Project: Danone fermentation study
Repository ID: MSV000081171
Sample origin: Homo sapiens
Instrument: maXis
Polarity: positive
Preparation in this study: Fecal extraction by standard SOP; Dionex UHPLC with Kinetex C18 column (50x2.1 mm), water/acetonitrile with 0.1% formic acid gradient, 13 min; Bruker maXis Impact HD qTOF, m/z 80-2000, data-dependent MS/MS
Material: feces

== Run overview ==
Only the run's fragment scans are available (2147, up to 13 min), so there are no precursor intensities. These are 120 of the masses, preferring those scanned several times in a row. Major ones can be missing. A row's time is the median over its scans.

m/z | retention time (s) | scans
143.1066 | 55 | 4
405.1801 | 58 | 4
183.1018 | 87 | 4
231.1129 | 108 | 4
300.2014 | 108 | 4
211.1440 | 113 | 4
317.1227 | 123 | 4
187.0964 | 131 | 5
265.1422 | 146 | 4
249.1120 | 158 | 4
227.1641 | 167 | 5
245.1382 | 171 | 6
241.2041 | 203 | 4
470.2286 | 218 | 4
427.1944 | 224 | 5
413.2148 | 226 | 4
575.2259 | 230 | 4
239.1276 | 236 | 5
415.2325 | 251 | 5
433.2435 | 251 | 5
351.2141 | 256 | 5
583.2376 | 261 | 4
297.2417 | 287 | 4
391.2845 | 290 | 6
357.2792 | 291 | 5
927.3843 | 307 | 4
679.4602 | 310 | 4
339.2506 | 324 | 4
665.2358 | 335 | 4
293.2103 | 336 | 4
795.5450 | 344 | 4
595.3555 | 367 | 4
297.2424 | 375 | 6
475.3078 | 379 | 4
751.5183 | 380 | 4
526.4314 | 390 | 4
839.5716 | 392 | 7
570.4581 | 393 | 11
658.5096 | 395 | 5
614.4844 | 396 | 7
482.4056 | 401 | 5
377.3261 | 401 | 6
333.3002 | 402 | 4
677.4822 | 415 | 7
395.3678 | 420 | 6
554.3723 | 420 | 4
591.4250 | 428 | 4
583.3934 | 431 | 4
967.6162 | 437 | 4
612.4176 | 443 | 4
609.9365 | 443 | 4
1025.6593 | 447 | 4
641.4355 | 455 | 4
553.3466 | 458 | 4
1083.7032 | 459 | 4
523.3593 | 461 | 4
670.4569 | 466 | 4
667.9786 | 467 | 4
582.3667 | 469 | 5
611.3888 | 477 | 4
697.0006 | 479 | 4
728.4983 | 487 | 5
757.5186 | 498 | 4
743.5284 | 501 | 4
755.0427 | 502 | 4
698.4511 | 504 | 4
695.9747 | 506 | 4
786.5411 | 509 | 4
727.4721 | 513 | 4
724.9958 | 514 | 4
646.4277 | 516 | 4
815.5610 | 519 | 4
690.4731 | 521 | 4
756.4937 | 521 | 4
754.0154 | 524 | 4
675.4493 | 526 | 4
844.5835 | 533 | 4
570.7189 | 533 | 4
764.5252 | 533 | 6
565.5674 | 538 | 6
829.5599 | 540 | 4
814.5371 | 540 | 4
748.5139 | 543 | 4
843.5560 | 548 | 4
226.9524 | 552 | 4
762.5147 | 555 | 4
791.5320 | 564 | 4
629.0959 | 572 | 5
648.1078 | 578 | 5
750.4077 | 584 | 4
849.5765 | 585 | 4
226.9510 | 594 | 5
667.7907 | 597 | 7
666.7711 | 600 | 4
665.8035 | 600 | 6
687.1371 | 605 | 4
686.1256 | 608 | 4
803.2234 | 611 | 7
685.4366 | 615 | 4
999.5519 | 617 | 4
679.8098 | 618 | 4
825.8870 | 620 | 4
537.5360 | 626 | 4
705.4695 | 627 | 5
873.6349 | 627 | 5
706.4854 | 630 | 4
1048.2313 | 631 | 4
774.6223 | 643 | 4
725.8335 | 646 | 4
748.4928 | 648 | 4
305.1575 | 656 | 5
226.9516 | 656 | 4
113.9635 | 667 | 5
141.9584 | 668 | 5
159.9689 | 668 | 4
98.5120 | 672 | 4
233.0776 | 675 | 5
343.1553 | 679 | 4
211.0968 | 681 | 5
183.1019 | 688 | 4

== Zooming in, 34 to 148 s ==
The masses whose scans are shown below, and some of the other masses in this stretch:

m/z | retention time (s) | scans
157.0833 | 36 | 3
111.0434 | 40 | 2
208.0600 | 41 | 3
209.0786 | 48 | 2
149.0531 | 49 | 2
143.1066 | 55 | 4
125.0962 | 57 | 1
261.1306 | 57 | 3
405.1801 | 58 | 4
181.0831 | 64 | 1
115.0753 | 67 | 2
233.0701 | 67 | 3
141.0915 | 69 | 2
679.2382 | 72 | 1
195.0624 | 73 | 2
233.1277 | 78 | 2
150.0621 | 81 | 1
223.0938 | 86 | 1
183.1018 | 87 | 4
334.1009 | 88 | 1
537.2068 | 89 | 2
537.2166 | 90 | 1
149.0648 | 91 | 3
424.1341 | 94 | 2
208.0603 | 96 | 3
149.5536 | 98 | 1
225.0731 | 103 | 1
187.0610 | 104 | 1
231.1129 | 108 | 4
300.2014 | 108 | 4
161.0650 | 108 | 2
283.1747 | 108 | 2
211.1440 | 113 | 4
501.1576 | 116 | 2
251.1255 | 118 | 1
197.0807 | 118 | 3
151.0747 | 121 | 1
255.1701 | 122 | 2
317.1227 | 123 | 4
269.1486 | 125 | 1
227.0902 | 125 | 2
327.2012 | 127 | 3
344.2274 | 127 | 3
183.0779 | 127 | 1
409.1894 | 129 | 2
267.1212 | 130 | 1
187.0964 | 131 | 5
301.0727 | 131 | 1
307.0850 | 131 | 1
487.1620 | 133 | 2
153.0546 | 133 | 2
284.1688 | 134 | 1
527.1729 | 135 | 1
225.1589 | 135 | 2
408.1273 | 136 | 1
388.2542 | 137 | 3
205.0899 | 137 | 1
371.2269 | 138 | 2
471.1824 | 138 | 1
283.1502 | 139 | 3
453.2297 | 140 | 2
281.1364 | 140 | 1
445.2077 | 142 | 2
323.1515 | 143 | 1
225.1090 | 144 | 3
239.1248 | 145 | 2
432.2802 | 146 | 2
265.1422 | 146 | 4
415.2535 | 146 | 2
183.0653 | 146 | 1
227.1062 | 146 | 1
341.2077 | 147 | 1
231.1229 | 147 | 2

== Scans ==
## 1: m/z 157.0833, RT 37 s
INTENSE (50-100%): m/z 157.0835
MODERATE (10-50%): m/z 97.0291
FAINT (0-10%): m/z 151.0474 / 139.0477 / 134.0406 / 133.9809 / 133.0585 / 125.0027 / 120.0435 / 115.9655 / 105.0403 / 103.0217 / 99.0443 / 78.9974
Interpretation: Small ions: 99.0443 C5H7O2+, 97.0291 C5H5O2+.

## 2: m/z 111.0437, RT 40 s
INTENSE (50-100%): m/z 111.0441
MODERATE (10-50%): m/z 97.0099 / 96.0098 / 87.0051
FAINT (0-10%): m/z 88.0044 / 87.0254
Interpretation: Best ion formula, uncertain: C6H7O2+. This scan alone may not settle the call.

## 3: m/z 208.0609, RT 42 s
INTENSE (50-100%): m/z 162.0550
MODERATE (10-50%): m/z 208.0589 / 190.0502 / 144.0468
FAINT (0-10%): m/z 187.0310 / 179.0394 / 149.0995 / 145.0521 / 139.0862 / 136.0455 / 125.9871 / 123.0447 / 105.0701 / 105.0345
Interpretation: Ion C10H10NO4+, likely [M+H]+ of C10H9NO4; structure open. This scan alone may not settle the call. (p = 0.91).
Peaks:
- m/z 105.0701 C8H9+
- m/z 123.0447 C7H7O2+ (C3H3NO2 lost)
- m/z 162.0550 C9H8NO2+ (CH2O2 lost)
- m/z 190.0502 C10H8NO3+ (H2O lost)
- m/z 208.0589 C10H10NO4+ (precursor)
Possible structures for C10H9NO4 [M+H]+ (probability):
- 2-(6-hydroxy-2-oxo-1,3-dihydroindol-3-yl)acetic acid, O=C(O)CC1C(=O)Nc2cc(O)ccc21: 0.07
- 2-(7-hydroxy-2-oxo-1,3-dihydroindol-3-yl)acetic acid, O=C(O)CC1C(=O)Nc2c(O)cccc21: 0.06
- 2-(5-hydroxy-2-oxo-1,3-dihydroindol-3-yl)acetic acid, O=C(O)CC1C(=O)Nc2ccc(O)cc21 (in silico): 0.04
- other: 0.83

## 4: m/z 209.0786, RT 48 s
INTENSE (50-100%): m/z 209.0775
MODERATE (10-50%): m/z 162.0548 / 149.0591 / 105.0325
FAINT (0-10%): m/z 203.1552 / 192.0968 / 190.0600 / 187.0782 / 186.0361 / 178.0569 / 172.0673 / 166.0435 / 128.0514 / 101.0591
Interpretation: Best ion formula, uncertain: C9H14NaO4+. This scan alone may not settle the call. (p = 0.75).
Peaks:
- m/z 101.0591 C5H9O2+
- m/z 105.0325 C7H5O+
- m/z 149.0591 C9H9O2+
- m/z 209.0775 C9H14NaO4+ (precursor)

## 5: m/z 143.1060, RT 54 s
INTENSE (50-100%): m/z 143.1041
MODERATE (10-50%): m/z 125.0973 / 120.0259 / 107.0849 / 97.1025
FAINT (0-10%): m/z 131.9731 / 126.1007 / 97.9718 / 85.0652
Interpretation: Precursor loses 2 H2O to 107.0849. Small ions: 85.0652 C5H9O+.

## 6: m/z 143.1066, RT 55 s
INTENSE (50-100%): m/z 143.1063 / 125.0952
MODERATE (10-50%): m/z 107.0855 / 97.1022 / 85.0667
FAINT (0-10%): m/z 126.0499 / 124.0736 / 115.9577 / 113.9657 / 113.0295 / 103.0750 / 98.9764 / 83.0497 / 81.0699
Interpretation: The ion is C8H15O2+. This scan alone may not settle the call. (p = 0.98).
Peaks:
- m/z 81.0699 C6H9+ (C2H6O2 lost)
- m/z 83.0497 C5H7O+ (C3H8O lost)
- m/z 103.0750 C5H11O2+ (C3H4 lost)
- m/z 107.0855 C8H11+ (2 H2O lost)
- m/z 125.0952 C8H13O+ (H2O lost)
- m/z 143.1063 C8H15O2+ (precursor)

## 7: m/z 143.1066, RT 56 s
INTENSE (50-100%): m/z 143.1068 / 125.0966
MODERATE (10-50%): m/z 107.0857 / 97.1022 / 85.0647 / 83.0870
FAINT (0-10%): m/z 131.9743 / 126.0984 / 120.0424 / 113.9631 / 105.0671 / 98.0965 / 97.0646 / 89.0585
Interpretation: Ion C8H15O2+, likely [M+H]+ of C8H14O2; structure open. This scan alone may not settle the call. (p = 0.74).
Peaks:
- m/z 85.0647 C5H9O+ (C3H6O lost)
- m/z 97.0646 C6H9O+ (C2H6O lost)
- m/z 107.0857 C8H11+ (2 H2O lost)
- m/z 125.0966 C8H13O+ (H2O lost)
- m/z 143.1068 C8H15O2+ (precursor)

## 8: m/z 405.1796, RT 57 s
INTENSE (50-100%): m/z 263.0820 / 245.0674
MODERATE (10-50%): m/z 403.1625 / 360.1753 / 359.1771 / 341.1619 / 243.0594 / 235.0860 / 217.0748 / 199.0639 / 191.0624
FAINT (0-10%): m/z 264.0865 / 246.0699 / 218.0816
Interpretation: Best ion formula, uncertain: C24H25N2O4+. This scan alone may not settle the call. (p = 0.80).
Peaks:
- m/z 217.0748 C15H9N2+
- m/z 218.0816 C12H12NO3+
- m/z 235.0860 C15H11N2O+
- m/z 245.0674 C13H11NO4+•
- m/z 263.0820 C16H11N2O2+
- m/z 341.1619 C20H23NO4+•

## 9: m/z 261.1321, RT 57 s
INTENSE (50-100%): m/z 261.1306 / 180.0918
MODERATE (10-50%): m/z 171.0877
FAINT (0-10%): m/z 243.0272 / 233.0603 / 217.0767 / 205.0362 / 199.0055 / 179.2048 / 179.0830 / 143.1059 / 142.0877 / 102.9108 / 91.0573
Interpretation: Best ion formula, uncertain: C10H22NaO6+. Another ion of the same compound would help confirm this.

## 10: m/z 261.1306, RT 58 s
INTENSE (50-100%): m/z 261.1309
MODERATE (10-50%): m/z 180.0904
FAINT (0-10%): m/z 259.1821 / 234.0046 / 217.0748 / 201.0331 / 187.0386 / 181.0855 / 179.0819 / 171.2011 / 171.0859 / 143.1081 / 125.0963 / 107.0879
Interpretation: Best ion formula, uncertain: C10H22NaO6+. Another ion of the same compound would help confirm this.

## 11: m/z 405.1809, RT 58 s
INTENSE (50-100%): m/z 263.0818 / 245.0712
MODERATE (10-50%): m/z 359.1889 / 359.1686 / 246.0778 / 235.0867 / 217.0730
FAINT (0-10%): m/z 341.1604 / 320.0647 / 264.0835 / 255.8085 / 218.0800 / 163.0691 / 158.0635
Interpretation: Best ion formula, uncertain: C24H25N2O4+. This scan alone may not settle the call. (p = 0.81).
Peaks:
- m/z 217.0730 C12H11NO3+•
- m/z 218.0800 C12H12NO3+
- m/z 235.0867 C15H11N2O+
- m/z 245.0712 C16H9N2O+
- m/z 246.0778 C16H10N2O+•
- m/z 263.0818 C16H11N2O2+

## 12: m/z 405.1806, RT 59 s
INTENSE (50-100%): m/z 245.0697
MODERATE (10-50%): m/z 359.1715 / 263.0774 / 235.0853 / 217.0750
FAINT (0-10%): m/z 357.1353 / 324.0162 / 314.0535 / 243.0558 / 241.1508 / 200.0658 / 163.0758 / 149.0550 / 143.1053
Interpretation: Best ion formula, uncertain: C24H25N2O4+. (p = 0.83).
Peaks:
- m/z 149.0550 C4H9N2O4+
- m/z 163.0758 C10H11O2+
- m/z 217.0750 C15H9N2+
- m/z 235.0853 C15H11N2O+
- m/z 245.0697 C16H9N2O+

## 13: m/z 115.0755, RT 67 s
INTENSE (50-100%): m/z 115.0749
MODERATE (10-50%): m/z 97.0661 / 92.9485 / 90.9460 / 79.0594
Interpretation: Ion C6H11O2+, likely [M+H]+ of C6H10O2; structure open.

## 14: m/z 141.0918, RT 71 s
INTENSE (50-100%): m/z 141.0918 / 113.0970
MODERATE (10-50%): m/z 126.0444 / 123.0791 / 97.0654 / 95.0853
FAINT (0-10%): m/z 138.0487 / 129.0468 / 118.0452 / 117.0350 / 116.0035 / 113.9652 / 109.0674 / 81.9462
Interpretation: The ion is C8H13O2+. This scan alone may not settle the call.

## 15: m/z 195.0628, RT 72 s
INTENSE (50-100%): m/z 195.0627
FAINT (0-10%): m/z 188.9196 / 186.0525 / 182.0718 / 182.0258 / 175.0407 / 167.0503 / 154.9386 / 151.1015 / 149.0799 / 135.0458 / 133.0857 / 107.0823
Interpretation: Best ion formula, uncertain: C8H12NaO4+. This scan alone may not settle the call.

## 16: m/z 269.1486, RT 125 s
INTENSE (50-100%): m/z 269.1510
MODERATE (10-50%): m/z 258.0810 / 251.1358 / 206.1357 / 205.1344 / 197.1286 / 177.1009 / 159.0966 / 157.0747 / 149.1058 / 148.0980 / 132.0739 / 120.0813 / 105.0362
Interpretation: Best ion formula, uncertain: C13H21N2O4+.

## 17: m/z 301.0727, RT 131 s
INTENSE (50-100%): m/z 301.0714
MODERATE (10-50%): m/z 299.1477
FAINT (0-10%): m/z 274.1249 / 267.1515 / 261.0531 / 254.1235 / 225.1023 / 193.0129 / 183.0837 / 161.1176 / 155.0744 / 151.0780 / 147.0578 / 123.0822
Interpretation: Best ion formula, uncertain: C16H14ClN2O2+. This scan alone may not settle the call.

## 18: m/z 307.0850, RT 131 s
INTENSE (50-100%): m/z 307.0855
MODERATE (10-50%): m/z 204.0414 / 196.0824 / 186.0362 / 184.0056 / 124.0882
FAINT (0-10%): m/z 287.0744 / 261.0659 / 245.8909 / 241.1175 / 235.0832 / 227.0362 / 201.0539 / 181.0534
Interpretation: Ion C13H15N4O3S+, likely [M+H]+ of C13H14N4O3S; structure open. This scan alone may not settle the call. (p = 0.89).
Peaks:
- m/z 181.0534 C7H9N4S+
- m/z 184.0056 C7H6NO3S+
- m/z 186.0362 C11H8NS+
- m/z 227.0362 C8H9N3O3S+•
- m/z 235.0832 C10H11N4O3+ (C3H4S lost)
- m/z 307.0855 C13H15N4O3S+ (precursor)
Possible structures for C13H14N4O3S [M+H]+ (probability):
- formylsulfamethin, Cc1cc(NS(=O)(=O)c2ccc(NC=O)cc2)nc(C)n1: 0.11
- C=Nc1ccc(S(=O)(=O)Nc2nc(C)cc(C)n2)cc1O (in silico): 0.09
- Cc1cc(C)nc(NS(=O)(=O)c2ccc(NC=O)cc2)n1: 0.07
- C=Nc1ccc(S(=O)(=O)Nc2nc(C)cc(C)n2)c(O)c1 (in silico): 0.04
- other: 0.69

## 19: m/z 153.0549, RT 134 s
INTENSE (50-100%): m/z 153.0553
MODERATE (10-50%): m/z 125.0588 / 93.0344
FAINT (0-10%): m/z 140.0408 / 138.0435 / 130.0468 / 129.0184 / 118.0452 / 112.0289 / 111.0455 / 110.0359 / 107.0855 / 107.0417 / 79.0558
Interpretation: The ion is C8H9O3+. This scan alone may not settle the call. (p = 0.98).
Peaks:
- m/z 93.0344 C6H5O+ (C2H4O2 lost)
- m/z 125.0588 C7H9O2+ (CO lost)
- m/z 153.0553 C8H9O3+ (precursor)
Possible structures for C8H8O3 [M+H]+ (probability):
- 5-methoxy-4-oxocyclohexa-1,5-diene-1-carbaldehyde, COC1=CC(C=O)=CCC1=O: 0.12
- Vanillin, COc1cc(C=O)ccc1O: 0.03
- 4-Methoxytoluchinon, COC1=CC=C(C)C(=O)C1=O: 0.03
- other: 0.82

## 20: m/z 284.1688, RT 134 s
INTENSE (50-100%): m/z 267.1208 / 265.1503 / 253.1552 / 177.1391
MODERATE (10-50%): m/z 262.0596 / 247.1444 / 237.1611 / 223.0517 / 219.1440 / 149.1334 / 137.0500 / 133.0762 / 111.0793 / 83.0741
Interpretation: Not annotated.

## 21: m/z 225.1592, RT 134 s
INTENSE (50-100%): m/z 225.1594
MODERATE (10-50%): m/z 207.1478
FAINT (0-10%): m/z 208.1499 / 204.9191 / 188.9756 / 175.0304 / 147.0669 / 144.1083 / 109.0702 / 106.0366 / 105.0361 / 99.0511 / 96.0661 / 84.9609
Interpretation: Best ion formula, uncertain: C12H21N2O2+. (p = 0.83).
Peaks:
- m/z 207.1478 C12H19N2O+ (H2O lost)
- m/z 225.1594 C12H21N2O2+ (precursor)

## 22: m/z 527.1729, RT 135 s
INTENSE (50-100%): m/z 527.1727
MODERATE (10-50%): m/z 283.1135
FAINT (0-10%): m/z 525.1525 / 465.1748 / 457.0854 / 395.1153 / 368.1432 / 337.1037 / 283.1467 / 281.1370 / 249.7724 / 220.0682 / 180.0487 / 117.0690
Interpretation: Small ions: 117.0690 C9H9+.

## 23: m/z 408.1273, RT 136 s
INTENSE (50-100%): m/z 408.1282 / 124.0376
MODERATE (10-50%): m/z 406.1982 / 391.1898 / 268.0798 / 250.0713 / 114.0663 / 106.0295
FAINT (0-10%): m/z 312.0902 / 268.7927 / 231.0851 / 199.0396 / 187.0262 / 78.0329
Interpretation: Best ion formula, uncertain: C19H22NO9+. This scan alone may not settle the call.

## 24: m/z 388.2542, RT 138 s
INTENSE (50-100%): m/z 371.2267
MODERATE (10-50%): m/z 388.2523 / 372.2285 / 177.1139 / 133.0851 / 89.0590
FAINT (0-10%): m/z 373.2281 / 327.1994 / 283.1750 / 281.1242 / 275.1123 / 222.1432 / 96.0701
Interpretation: Likely Octaethylene glycol, OCCOCCOCCOCCOCCOCCOCCOCCO (C16H34O9, [M+NH4]+). (p = 0.88). Likely class: Organooxygen compounds.
Peaks:
- m/z 89.0590 C4H9O2+
- m/z 133.0851 C6H13O3+
- m/z 177.1139 C11H15NO+•
- m/z 371.2267 C16H35O9+ (NH3 lost)
- m/z 388.2523 C16H38NO9+ (precursor)
Possible structures for C16H34O9 [M+NH4]+ (probability):
- Octaethylene glycol, OCCOCCOCCOCCOCCOCCOCCOCCO: 0.88
- other: 0.12

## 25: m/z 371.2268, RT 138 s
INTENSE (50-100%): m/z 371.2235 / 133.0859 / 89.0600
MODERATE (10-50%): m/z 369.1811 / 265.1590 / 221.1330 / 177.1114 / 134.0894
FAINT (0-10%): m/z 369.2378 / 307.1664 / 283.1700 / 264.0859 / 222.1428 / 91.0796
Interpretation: Elutes with scan 24, and the two masses fit one molecule, C16H34O9, as [M+NH4]+ there and [M+H]+ here. Going by this scan only: Small ions: 133.0859 C6H13O3+, 89.0600 C4H9O2+. Commonly read as 133.0859 (polyethylene glycol unit), 89.0600 (polyethylene glycol unit), though other structures fit. Ranked ion formulas (unconfirmed): C16H35O9+, score 0.14.

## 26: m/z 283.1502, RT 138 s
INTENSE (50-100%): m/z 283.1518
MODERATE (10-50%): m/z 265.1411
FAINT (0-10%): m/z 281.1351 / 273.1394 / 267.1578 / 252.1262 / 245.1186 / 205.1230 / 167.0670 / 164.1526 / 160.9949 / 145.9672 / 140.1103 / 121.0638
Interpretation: Ranked ion formulas (unconfirmed): C13H24NaO5+, score 0.10.

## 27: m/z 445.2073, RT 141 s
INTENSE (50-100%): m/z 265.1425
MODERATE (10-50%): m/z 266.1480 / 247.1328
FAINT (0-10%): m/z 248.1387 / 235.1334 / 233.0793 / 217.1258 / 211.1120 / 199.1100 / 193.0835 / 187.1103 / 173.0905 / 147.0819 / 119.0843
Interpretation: [M+H]+ of C21H32O10; probably dihydrophaseic acid 4-O-glucoside, CC(C=CC1(O)C2(C)COC1(C)CC(OC1OC(CO)C(O)C(O)C1O)C2)=CC(=O)O or a near isomer. This scan alone may not settle the call. (p = 0.77).
Peaks:
- m/z 211.1120 C15H15O+
- m/z 247.1328 C15H19O3+
- m/z 265.1425 C15H21O4+

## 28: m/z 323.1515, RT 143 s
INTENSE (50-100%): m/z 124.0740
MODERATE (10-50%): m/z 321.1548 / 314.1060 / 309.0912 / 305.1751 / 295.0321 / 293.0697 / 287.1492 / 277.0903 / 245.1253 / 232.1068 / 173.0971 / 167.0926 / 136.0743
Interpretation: Unknown.

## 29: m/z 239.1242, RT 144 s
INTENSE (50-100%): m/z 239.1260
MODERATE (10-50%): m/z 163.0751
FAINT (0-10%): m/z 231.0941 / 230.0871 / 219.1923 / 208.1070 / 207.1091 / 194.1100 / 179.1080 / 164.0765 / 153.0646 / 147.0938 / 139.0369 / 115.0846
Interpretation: Best ion formula, uncertain: C11H20NaO4+. This scan alone may not settle the call.

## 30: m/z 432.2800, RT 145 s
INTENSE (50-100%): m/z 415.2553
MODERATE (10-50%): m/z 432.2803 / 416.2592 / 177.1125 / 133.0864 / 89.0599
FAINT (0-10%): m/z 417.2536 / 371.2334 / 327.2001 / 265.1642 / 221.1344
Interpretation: Likely Nonaethylene glycol, OCCOCCOCCOCCOCCOCCOCCOCCOCCO (C18H38O10, [M+NH4]+). (p = 0.86). Likely class: Organooxygen compounds.
Peaks:
- m/z 89.0599 C4H9O2+
- m/z 133.0864 C6H13O3+
- m/z 177.1125 C8H17O4+
- m/z 415.2553 C18H39O10+ (NH3 lost)
- m/z 432.2803 C18H42NO10+ (precursor)
Possible structures for C18H38O10 [M+NH4]+ (probability):
- Nonaethylene glycol, OCCOCCOCCOCCOCCOCCOCCOCCOCCO: 0.86
- other: 0.14

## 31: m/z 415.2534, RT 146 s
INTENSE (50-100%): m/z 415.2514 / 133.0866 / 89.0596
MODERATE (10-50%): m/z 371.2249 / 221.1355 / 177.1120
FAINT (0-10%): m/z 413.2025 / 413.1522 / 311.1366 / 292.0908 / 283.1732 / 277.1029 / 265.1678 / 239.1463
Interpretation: Elutes with scan 30, and the two masses fit one molecule, C18H38O10, as [M+NH4]+ there and [M+H]+ here. Likely Nonaethylene glycol, OCCOCCOCCOCCOCCOCCOCCOCCOCCO (C18H38O10, [M+H]+). (p = 0.79). Likely class: Organooxygen compounds.
Peaks:
- m/z 89.0596 C4H9O2+
- m/z 133.0866 C6H13O3+
- m/z 177.1120 C8H17O4+
- m/z 283.1732 C12H27O7+
- m/z 371.2249 C16H35O9+ (C2H4O lost)
- m/z 415.2514 C18H39O10+ (precursor)
Possible structures for C18H38O10 [M+H]+ (probability):
- Nonaethylene glycol, OCCOCCOCCOCCOCCOCCOCCOCCOCCO: 0.79
- other: 0.21

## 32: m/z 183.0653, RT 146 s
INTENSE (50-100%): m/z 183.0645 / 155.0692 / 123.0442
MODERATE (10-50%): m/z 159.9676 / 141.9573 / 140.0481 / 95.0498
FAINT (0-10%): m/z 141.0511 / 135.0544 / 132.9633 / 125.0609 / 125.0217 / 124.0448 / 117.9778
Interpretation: [M+H]+ of C9H10O4; best candidate, uncertain: Syringaldehyde, COc1cc(C=O)cc(OC)c1O. (p = 0.66). Likely class: Phenols. This scan alone may not settle the call.
Peaks:
- m/z 95.0498 C6H7O+ (C3H4O3 lost)
- m/z 123.0442 C7H7O2+ (C2H4O2 lost)
- m/z 155.0692 C8H11O3+ (CO lost)
- m/z 183.0645 C9H11O4+ (precursor)
Possible structures for C9H10O4 [M+H]+ (probability):
- Syringaldehyde, COc1cc(C=O)cc(OC)c1O: 0.66
- other: 0.34

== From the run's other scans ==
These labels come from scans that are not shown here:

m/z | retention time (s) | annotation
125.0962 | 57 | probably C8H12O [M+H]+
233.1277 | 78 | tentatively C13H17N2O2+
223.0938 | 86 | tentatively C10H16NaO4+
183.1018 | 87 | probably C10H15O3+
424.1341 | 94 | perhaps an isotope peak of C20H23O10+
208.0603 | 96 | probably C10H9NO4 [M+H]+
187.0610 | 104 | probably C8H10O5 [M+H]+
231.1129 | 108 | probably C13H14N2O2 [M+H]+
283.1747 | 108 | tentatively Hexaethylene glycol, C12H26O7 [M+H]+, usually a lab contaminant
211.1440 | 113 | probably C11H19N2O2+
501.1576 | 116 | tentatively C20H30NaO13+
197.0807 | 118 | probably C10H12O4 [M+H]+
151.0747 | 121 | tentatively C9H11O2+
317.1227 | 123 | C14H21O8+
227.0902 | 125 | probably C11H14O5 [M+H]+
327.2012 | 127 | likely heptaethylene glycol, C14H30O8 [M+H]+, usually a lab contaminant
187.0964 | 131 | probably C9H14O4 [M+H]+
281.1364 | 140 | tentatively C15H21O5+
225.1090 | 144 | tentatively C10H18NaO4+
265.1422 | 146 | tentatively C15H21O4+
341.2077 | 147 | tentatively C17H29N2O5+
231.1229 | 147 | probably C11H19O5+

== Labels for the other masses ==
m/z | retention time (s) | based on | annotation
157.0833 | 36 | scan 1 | unknown
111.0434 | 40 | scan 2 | tentatively C6H7O2+
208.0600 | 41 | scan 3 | probably C10H9NO4 [M+H]+
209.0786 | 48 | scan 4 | tentatively C9H14NaO4+
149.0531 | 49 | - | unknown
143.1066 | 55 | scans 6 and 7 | probably C8H14O2 [M+H]+
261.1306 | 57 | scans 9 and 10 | tentatively C10H22NaO6+
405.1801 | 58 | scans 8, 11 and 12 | tentatively C24H25N2O4+
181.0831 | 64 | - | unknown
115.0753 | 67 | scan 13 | probably C6H10O2 [M+H]+
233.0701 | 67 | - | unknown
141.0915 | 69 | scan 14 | probably C8H13O2+
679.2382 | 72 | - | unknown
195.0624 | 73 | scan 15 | tentatively C8H12NaO4+
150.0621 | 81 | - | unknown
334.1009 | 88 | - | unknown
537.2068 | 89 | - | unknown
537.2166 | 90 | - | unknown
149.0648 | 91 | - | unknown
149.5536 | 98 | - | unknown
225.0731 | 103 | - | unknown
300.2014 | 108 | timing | probably [M+NH4]+ of the molecule that gives 283.1747 (tentatively Hexaethylene glycol), usually a lab contaminant
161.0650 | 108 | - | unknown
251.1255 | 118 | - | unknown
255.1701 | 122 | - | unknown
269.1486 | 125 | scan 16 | tentatively C13H21N2O4+
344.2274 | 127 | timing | probably [M+NH4]+ of the molecule that gives 327.2012 (likely heptaethylene glycol), usually a lab contaminant
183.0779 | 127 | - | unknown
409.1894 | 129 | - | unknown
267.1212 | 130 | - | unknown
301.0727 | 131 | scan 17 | tentatively C16H14ClN2O2+
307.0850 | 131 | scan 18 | probably C13H14N4O3S [M+H]+
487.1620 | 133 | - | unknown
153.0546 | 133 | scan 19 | probably C8H9O3+
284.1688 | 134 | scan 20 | unknown
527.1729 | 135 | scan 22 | unknown
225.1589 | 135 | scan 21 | tentatively C12H21N2O2+
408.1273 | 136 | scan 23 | tentatively C19H22NO9+
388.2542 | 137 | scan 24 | likely Octaethylene glycol, C16H34O9 [M+NH4]+, usually a lab contaminant
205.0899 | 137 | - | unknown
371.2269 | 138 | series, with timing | probably [M+H]+ of the molecule that gives 388.2542 (likely Octaethylene glycol), usually a lab contaminant
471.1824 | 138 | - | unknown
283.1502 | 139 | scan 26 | unknown
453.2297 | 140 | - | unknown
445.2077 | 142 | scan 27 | likely dihydrophaseic acid 4-O-glucoside or an isomer, C21H32O10 [M+H]+
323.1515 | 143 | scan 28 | unknown
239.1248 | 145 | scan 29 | tentatively C11H20NaO4+
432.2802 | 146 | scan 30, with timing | probably [M+NH4]+ of the molecule that gives 415.2535 (likely Nonaethylene glycol), usually a lab contaminant
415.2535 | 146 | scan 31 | likely Nonaethylene glycol, C18H38O10 [M+H]+, usually a lab contaminant
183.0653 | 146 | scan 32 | tentatively Syringaldehyde, C9H10O4 [M+H]+
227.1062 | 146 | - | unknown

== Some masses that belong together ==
- At 108 s, 2 masses probably come from one molecule, tentatively Hexaethylene glycol (C12H26O7), usually a lab contaminant: 283.1747 [M+H]+ and 300.2014 [M+NH4]+.
- At 127 s, 2 masses probably come from one molecule, likely heptaethylene glycol (C14H30O8), usually a lab contaminant: 327.2012 [M+H]+ and 344.2274 [M+NH4]+.
- At 137 s, 2 masses probably come from one molecule, likely Octaethylene glycol (C16H34O9), usually a lab contaminant: 388.2542 [M+NH4]+ and 371.2269 [M+H]+.
- At 146 s, 2 masses probably come from one molecule, likely Nonaethylene glycol (C18H38O10), usually a lab contaminant: 415.2535 [M+H]+ and 432.2802 [M+NH4]+.